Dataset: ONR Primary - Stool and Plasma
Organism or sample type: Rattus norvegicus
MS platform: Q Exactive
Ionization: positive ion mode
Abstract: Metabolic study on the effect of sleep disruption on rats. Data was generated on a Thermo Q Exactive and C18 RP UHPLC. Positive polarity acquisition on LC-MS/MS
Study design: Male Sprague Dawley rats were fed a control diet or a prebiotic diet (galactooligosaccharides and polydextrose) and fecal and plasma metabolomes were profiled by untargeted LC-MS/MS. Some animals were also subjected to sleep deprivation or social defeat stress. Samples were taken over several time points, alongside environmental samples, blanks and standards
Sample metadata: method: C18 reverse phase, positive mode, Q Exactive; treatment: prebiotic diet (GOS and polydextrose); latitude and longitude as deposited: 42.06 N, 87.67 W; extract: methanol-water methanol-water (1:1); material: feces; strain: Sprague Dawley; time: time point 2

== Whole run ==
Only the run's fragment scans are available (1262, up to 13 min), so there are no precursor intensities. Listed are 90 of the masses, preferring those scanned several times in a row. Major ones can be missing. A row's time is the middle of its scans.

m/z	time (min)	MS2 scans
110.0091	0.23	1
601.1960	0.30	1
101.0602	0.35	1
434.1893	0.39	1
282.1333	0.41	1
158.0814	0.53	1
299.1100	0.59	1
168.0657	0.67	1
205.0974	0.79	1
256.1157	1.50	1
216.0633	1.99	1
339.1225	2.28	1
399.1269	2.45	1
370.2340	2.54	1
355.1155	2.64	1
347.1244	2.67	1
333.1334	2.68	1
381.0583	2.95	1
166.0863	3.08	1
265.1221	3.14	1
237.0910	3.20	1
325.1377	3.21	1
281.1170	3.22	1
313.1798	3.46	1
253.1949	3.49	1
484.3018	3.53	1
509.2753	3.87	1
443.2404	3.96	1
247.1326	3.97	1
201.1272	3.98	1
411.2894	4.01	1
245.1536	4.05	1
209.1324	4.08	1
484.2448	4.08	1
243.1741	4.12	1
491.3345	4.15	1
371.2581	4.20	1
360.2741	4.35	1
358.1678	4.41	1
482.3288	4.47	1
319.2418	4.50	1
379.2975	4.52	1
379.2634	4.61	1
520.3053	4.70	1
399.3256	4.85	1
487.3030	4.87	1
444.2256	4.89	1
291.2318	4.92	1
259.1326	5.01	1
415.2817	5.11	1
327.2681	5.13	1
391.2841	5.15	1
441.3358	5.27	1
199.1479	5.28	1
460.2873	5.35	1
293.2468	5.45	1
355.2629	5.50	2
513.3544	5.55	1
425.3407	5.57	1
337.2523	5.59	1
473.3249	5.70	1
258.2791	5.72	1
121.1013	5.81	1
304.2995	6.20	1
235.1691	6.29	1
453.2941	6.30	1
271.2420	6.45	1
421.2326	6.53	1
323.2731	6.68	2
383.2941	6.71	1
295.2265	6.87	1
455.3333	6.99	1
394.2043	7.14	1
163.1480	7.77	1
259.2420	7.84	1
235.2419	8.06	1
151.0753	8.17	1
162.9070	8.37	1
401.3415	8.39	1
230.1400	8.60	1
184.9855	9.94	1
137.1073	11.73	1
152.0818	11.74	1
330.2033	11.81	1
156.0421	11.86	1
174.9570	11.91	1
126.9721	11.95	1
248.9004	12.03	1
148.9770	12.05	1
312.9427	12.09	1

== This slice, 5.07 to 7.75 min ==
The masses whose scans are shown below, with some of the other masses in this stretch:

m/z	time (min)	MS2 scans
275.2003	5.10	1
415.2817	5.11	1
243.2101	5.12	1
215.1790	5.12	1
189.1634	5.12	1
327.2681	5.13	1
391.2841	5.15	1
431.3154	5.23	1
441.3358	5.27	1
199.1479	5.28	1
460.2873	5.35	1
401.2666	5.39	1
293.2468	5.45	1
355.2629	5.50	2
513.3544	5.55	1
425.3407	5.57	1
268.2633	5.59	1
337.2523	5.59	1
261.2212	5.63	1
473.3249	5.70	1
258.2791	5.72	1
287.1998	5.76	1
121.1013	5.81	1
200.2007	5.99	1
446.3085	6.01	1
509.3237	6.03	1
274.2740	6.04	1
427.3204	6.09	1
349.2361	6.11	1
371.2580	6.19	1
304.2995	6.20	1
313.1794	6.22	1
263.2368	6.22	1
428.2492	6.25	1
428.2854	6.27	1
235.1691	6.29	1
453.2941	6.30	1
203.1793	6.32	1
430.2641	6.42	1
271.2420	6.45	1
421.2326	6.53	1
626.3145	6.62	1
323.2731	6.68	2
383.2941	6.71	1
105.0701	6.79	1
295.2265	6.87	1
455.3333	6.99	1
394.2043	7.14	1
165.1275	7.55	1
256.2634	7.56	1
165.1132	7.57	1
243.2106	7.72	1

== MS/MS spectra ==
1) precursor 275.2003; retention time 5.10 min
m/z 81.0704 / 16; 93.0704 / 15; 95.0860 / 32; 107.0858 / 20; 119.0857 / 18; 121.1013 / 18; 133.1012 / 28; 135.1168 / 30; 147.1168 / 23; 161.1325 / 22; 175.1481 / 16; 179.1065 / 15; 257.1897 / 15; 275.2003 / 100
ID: Ion formula C18H27O2+; adduct and structure open. Confidence 1.00.
Peaks: 81.0704 = C6H9+; 93.0704 = C7H9+; 95.0860 = C7H11+; 107.0858 = C8H11+; 119.0857 = C9H11+; 121.1013 = C9H13+; 133.1012 = C10H13+; 135.1168 = C10H15+; 147.1168 = C11H15+; 161.1325 = C12H17+; 175.1481 = C13H19+; 179.1065 = C11H15O2+; 257.1897 = C18H25O+; 275.2003 = C18H27O2+ precursor

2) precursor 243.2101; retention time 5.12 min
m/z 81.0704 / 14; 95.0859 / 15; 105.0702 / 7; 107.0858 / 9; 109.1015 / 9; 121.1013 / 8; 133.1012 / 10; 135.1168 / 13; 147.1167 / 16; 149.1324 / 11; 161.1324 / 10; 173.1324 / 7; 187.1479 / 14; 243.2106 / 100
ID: Ion formula C18H27+; adduct and structure open. Confidence 1.00.
Peaks: 81.0704 = C6H9+; 95.0859 = C7H11+; 105.0702 = C8H9+; 107.0858 = C8H11+; 109.1015 = C8H13+; 121.1013 = C9H13+; 133.1012 = C10H13+; 135.1168 = C10H15+; 147.1167 = C11H15+; 149.1324 = C11H17+; 161.1324 = C12H17+; 173.1324 = C13H17+; 187.1479 = C14H19+; 243.2106 = C18H27+ precursor

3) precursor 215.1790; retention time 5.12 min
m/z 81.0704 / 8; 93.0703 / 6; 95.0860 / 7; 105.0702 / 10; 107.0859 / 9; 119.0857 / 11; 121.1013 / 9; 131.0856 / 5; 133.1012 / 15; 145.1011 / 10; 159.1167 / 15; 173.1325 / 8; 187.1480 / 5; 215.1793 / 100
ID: Ion formula C16H23+; adduct and structure open. May be an in-source fragment. Confidence 1.00.
Peaks: 81.0704 = C6H9+; 93.0703 = C7H9+; 95.0860 = C7H11+; 105.0702 = C8H9+; 107.0859 = C8H11+; 119.0857 = C9H11+; 121.1013 = C9H13+; 131.0856 = C10H11+; 133.1012 = C10H13+; 145.1011 = C11H13+; 159.1167 = C12H15+; 173.1325 = C13H17+; 187.1480 = C14H19+; 215.1793 = C16H23+ precursor

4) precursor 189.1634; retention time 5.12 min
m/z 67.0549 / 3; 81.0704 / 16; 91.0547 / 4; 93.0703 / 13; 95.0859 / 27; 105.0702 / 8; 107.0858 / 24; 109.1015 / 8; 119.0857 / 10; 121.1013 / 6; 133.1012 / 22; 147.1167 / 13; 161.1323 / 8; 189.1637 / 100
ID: Ion formula C14H21+; adduct and structure open. Confidence 1.00.
Peaks: 67.0549 = C5H7+; 81.0704 = C6H9+; 91.0547 = C7H7+; 93.0703 = C7H9+; 95.0859 = C7H11+; 105.0702 = C8H9+; 107.0858 = C8H11+; 109.1015 = C8H13+; 119.0857 = C9H11+; 121.1013 = C9H13+; 133.1012 = C10H13+; 147.1167 = C11H15+; 161.1323 = C12H17+; 189.1637 = C14H21+ precursor

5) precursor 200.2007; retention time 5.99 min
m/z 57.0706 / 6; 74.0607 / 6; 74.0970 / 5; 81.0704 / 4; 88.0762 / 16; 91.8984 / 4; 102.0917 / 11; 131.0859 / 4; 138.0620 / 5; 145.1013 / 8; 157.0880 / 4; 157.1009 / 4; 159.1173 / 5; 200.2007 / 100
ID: Likely formula C12H25NO ([M+H]+, ion C12H26NO+). Confidence 0.92. Class: Fatty Acyls.
Ranked candidates for C12H25NO [M+H]+: 38% Dodecanamide, CCCCCCCCCCCC(N)=O; 6% N,N-Dimethyldecanamide, CCCCCCCCCC(=O)N(C)C; 56% something else
Peaks: 57.0706 = C4H9+; 74.0607 = C3H8NO+; 74.0970 = C4H12N+; 81.0704 = C6H9+; 88.0762 = C4H10NO+; 102.0917 = C5H12NO+; 200.2007 = C12H26NO+ precursor

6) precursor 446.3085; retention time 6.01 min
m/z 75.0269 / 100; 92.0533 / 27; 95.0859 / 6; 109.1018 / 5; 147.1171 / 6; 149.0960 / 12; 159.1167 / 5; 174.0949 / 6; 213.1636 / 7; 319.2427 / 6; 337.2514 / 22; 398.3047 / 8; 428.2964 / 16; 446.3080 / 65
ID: Tentative composition C27H44NO2S+. Confidence 0.51.
Ranked candidates for C27H45NO3S [M+H-H2O]+: 14% CSCCNC(=O)CCC(C)C1CCC2C3C(=O)CC4CC(O)CCC4(C)C3CCC12C (in silico); 86% something else
Peaks: 75.0269 = C3H7S+; 92.0533 = C3H10NS+; 95.0859 = C7H11+; 109.1018 = C8H13+; 147.1171 = C11H15+; 149.0960 = C10H13O+; 159.1167 = C12H15+; 174.0949 = C8H16NOS+; 213.1636 = C16H21+; 319.2427 = C24H31+; 398.3047 = C26H40NO2+; 446.3080 = C27H44NO2S+ precursor

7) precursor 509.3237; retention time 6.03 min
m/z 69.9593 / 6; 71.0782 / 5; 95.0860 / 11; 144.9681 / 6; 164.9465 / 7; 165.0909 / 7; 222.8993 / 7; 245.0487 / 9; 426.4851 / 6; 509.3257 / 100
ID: Tentative composition C30H46NaO5+. This ion alone may not settle the call.

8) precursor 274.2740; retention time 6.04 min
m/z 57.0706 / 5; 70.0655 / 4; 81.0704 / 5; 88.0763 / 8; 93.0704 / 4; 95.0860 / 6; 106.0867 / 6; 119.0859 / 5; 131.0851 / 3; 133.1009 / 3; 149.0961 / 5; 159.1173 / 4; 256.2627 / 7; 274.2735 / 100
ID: Ion formula C16H36NO2+; adduct and structure open. Confidence 1.00. Class: Fatty Acyls.
Peaks: 57.0706 = C4H9+; 81.0704 = C6H9+; 93.0704 = C7H9+; 95.0860 = C7H11+; 274.2735 = C16H36NO2+ precursor

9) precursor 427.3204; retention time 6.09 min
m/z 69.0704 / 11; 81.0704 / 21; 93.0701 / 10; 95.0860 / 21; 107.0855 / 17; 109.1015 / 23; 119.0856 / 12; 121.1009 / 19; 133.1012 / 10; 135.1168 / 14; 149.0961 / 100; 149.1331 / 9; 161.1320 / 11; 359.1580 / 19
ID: Ion formula C28H43O3+; adduct and structure open. Confidence 1.00.
Peaks: 69.0704 = C5H9+; 81.0704 = C6H9+; 93.0701 = C7H9+; 95.0860 = C7H11+; 107.0855 = C8H11+; 109.1015 = C8H13+; 119.0856 = C9H11+; 121.1009 = C9H13+; 133.1012 = C10H13+; 135.1168 = C10H15+; 149.0961 = C10H13O+; 149.1331 = C11H17+; 161.1320 = C12H17+

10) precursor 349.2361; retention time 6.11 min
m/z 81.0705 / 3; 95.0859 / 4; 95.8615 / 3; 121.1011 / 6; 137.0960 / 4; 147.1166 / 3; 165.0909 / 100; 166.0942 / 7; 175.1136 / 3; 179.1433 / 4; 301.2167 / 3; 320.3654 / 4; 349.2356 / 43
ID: Tentative composition C21H33O4+. Confidence 0.54.
Ranked candidates for C21H32O4 [M+H]+: 21% 7'-Carboxy-alpha-chromanol, Cc1c(C)c2c(c(C)c1O)CCC(C)(CCCC(C)CCC(=O)O)O2; 79% something else
Peaks: 95.0859 = C7H11+; 121.1011 = C9H13+; 137.0960 = C9H13O+; 165.0909 = C10H13O2+; 349.2356 = C21H33O4+ precursor

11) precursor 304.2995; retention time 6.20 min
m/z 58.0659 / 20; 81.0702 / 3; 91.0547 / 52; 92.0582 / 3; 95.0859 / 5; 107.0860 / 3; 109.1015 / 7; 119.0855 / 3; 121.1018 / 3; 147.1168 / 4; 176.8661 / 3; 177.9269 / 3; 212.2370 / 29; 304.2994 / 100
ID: [M]+ of C21H38N: Benzododecinium, CCCCCCCCCCCC[N+](C)(C)Cc1ccccc1, or an isomer much like it. Confidence 0.93. Class: Benzene and substituted derivatives.
Peaks: 58.0659 = C3H8N+; 81.0702 = C6H9+; 91.0547 = C7H7+; 95.0859 = C7H11+; 107.0860 = C8H11+; 109.1015 = C8H13+; 119.0855 = C9H11+; 121.1018 = C9H13+; 147.1168 = C11H15+; 212.2370 = C14H30N+; 304.2994 = C21H38N+ precursor

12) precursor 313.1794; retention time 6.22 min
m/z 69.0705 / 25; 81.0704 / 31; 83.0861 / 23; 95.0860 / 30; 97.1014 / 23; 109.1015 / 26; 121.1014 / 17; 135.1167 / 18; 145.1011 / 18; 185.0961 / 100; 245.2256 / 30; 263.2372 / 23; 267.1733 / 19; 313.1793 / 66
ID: Ion formula C20H25O3+; adduct and structure open. Confidence 1.00.
Peaks: 69.0705 = C5H9+; 81.0704 = C6H9+; 83.0861 = C6H11+; 95.0860 = C7H11+; 97.1014 = C7H13+; 109.1015 = C8H13+; 121.1014 = C9H13+; 135.1167 = C10H15+; 145.1011 = C11H13+; 185.0961 = C13H13O+; 313.1793 = C20H25O3+ precursor

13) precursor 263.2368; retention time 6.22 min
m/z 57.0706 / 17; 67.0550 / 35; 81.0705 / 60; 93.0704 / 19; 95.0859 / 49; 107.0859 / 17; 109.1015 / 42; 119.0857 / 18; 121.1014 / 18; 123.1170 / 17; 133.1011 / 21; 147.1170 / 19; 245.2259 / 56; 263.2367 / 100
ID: Ion formula C18H31O+; adduct and structure open. Confidence 1.00. Class: Fatty Acyls.
Peaks: 57.0706 = C4H9+; 67.0550 = C5H7+; 81.0705 = C6H9+; 93.0704 = C7H9+; 95.0859 = C7H11+; 107.0859 = C8H11+; 109.1015 = C8H13+; 119.0857 = C9H11+; 121.1014 = C9H13+; 123.1170 = C9H15+; 133.1011 = C10H13+; 147.1170 = C11H15+; 245.2259 = C18H29+; 263.2367 = C18H31O+ precursor

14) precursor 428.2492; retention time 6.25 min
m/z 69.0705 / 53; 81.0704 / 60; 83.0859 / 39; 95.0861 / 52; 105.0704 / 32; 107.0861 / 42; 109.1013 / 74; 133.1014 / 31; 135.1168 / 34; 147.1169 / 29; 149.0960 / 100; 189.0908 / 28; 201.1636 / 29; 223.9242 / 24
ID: Candidate ion formulas, none certain: C18H38NO10+ 0.81. The first would be C18H34O10 as [M+NH4]+. Assuming C18H38NO10+: fragments: 201.1636 C15H21+, 189.0908 C12H13O2+, 149.0960 C10H13O+, 147.1169 C11H15+, 135.1168 C10H15+, 133.1014 C10H13+, 109.1013 C8H13+, 107.0861 C8H11+, 105.0704 C8H9+, 95.0861 C7H11+, 83.0859 C6H11+, 81.0704 C6H9+, 69.0705 C5H9+. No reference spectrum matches.

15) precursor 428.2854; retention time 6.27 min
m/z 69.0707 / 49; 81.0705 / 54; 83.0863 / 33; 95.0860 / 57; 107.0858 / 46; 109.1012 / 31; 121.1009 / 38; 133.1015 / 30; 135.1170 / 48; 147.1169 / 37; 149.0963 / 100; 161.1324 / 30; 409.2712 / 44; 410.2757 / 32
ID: Precursor loses H2O to 410.2757. Candidate ion formulas, none certain: C19H42NO9+ 0.79. Assuming C19H42NO9+: assigned product ions: 410.2757 C19H40NO8+, 161.1324 C12H17+, 149.0963 C10H13O+, 147.1169 C11H15+, 135.1170 C10H15+, 133.1015 C10H13+, 121.1009 C9H13+, 109.1012 C8H13+, 107.0858 C8H11+, 95.0860 C7H11+, 83.0863 C6H11+, 81.0705 C6H9+, 69.0707 C5H9+. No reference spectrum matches.

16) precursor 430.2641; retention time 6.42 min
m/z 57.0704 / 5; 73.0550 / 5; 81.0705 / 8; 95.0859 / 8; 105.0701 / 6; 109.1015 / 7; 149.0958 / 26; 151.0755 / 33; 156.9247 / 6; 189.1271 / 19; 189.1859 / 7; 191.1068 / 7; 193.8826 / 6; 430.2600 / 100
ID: Candidate ion formulas, none certain: C18H40NO10+ 0.71. Assuming C18H40NO10+: fragments: 191.1068 C12H15O2+, 189.1859 C11H25O2+, 189.1271 C13H17O+, 151.0755 C9H11O2+, 149.0958 C10H13O+, 109.1015 C8H13+, 105.0701 C8H9+, 95.0859 C7H11+, 81.0705 C6H9+, 57.0704 C4H9+. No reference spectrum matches.

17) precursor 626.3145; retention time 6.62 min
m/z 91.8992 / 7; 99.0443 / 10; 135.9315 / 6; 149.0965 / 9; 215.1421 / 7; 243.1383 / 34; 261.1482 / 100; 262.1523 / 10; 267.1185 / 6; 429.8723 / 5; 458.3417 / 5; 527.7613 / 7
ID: Fragments with one fitting formula: 149.0965 C10H13O+, 99.0443 C5H7O2+. No confident formula. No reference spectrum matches.

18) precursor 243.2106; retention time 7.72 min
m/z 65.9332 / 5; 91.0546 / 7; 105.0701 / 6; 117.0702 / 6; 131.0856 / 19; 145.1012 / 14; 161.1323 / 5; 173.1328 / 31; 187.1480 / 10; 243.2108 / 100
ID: Ion formula C18H27+; adduct and structure open. A better scan would help confirm this. Confidence 0.98.
Peaks: 91.0546 = C7H7+; 105.0701 = C8H9+; 117.0702 = C9H9+; 131.0856 = C10H11+; 145.1012 = C11H13+; 161.1323 = C12H17+; 173.1328 = C13H17+; 187.1480 = C14H19+; 243.2108 = C18H27+ precursor

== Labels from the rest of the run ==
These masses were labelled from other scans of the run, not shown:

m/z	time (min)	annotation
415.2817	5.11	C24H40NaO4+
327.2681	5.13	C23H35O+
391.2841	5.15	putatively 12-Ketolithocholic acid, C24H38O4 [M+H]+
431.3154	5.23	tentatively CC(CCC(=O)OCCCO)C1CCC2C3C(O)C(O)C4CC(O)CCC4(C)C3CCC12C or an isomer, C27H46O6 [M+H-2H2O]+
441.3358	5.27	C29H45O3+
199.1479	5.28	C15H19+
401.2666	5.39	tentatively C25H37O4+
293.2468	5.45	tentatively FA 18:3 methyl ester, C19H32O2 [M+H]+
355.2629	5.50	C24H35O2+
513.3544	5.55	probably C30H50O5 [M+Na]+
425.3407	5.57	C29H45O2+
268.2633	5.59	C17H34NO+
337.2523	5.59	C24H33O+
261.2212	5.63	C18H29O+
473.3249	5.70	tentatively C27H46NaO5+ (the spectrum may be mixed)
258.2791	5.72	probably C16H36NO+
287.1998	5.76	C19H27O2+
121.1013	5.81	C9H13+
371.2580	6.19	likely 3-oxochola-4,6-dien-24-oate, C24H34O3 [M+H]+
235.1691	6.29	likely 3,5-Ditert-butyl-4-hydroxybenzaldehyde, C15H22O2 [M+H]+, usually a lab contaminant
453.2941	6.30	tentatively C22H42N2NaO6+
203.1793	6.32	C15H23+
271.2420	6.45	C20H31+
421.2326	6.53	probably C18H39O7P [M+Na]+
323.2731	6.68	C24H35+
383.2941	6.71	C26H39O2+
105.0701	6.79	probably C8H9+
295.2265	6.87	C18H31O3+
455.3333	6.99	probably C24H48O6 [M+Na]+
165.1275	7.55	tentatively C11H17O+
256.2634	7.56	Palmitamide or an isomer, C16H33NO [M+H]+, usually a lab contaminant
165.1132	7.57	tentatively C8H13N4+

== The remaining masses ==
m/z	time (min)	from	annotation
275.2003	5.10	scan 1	C18H27O2+
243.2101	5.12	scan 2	C18H27+
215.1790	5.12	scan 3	C16H23+
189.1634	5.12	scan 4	C14H21+
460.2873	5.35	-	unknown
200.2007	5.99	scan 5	probably C12H25NO [M+H]+
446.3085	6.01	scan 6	tentatively C27H44NO2S+
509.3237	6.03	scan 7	tentatively C30H46NaO5+
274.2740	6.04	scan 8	C16H36NO2+
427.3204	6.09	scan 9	C28H43O3+
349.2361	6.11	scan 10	tentatively C21H33O4+
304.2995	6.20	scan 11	Benzododecinium or an isomer, C21H38N [M]+, usually a lab contaminant
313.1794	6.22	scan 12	C20H25O3+
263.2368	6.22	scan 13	C18H31O+
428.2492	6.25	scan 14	unknown
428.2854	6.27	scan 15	unknown
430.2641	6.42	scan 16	unknown
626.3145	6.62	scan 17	unknown
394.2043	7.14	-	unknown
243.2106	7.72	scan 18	probably C18H27+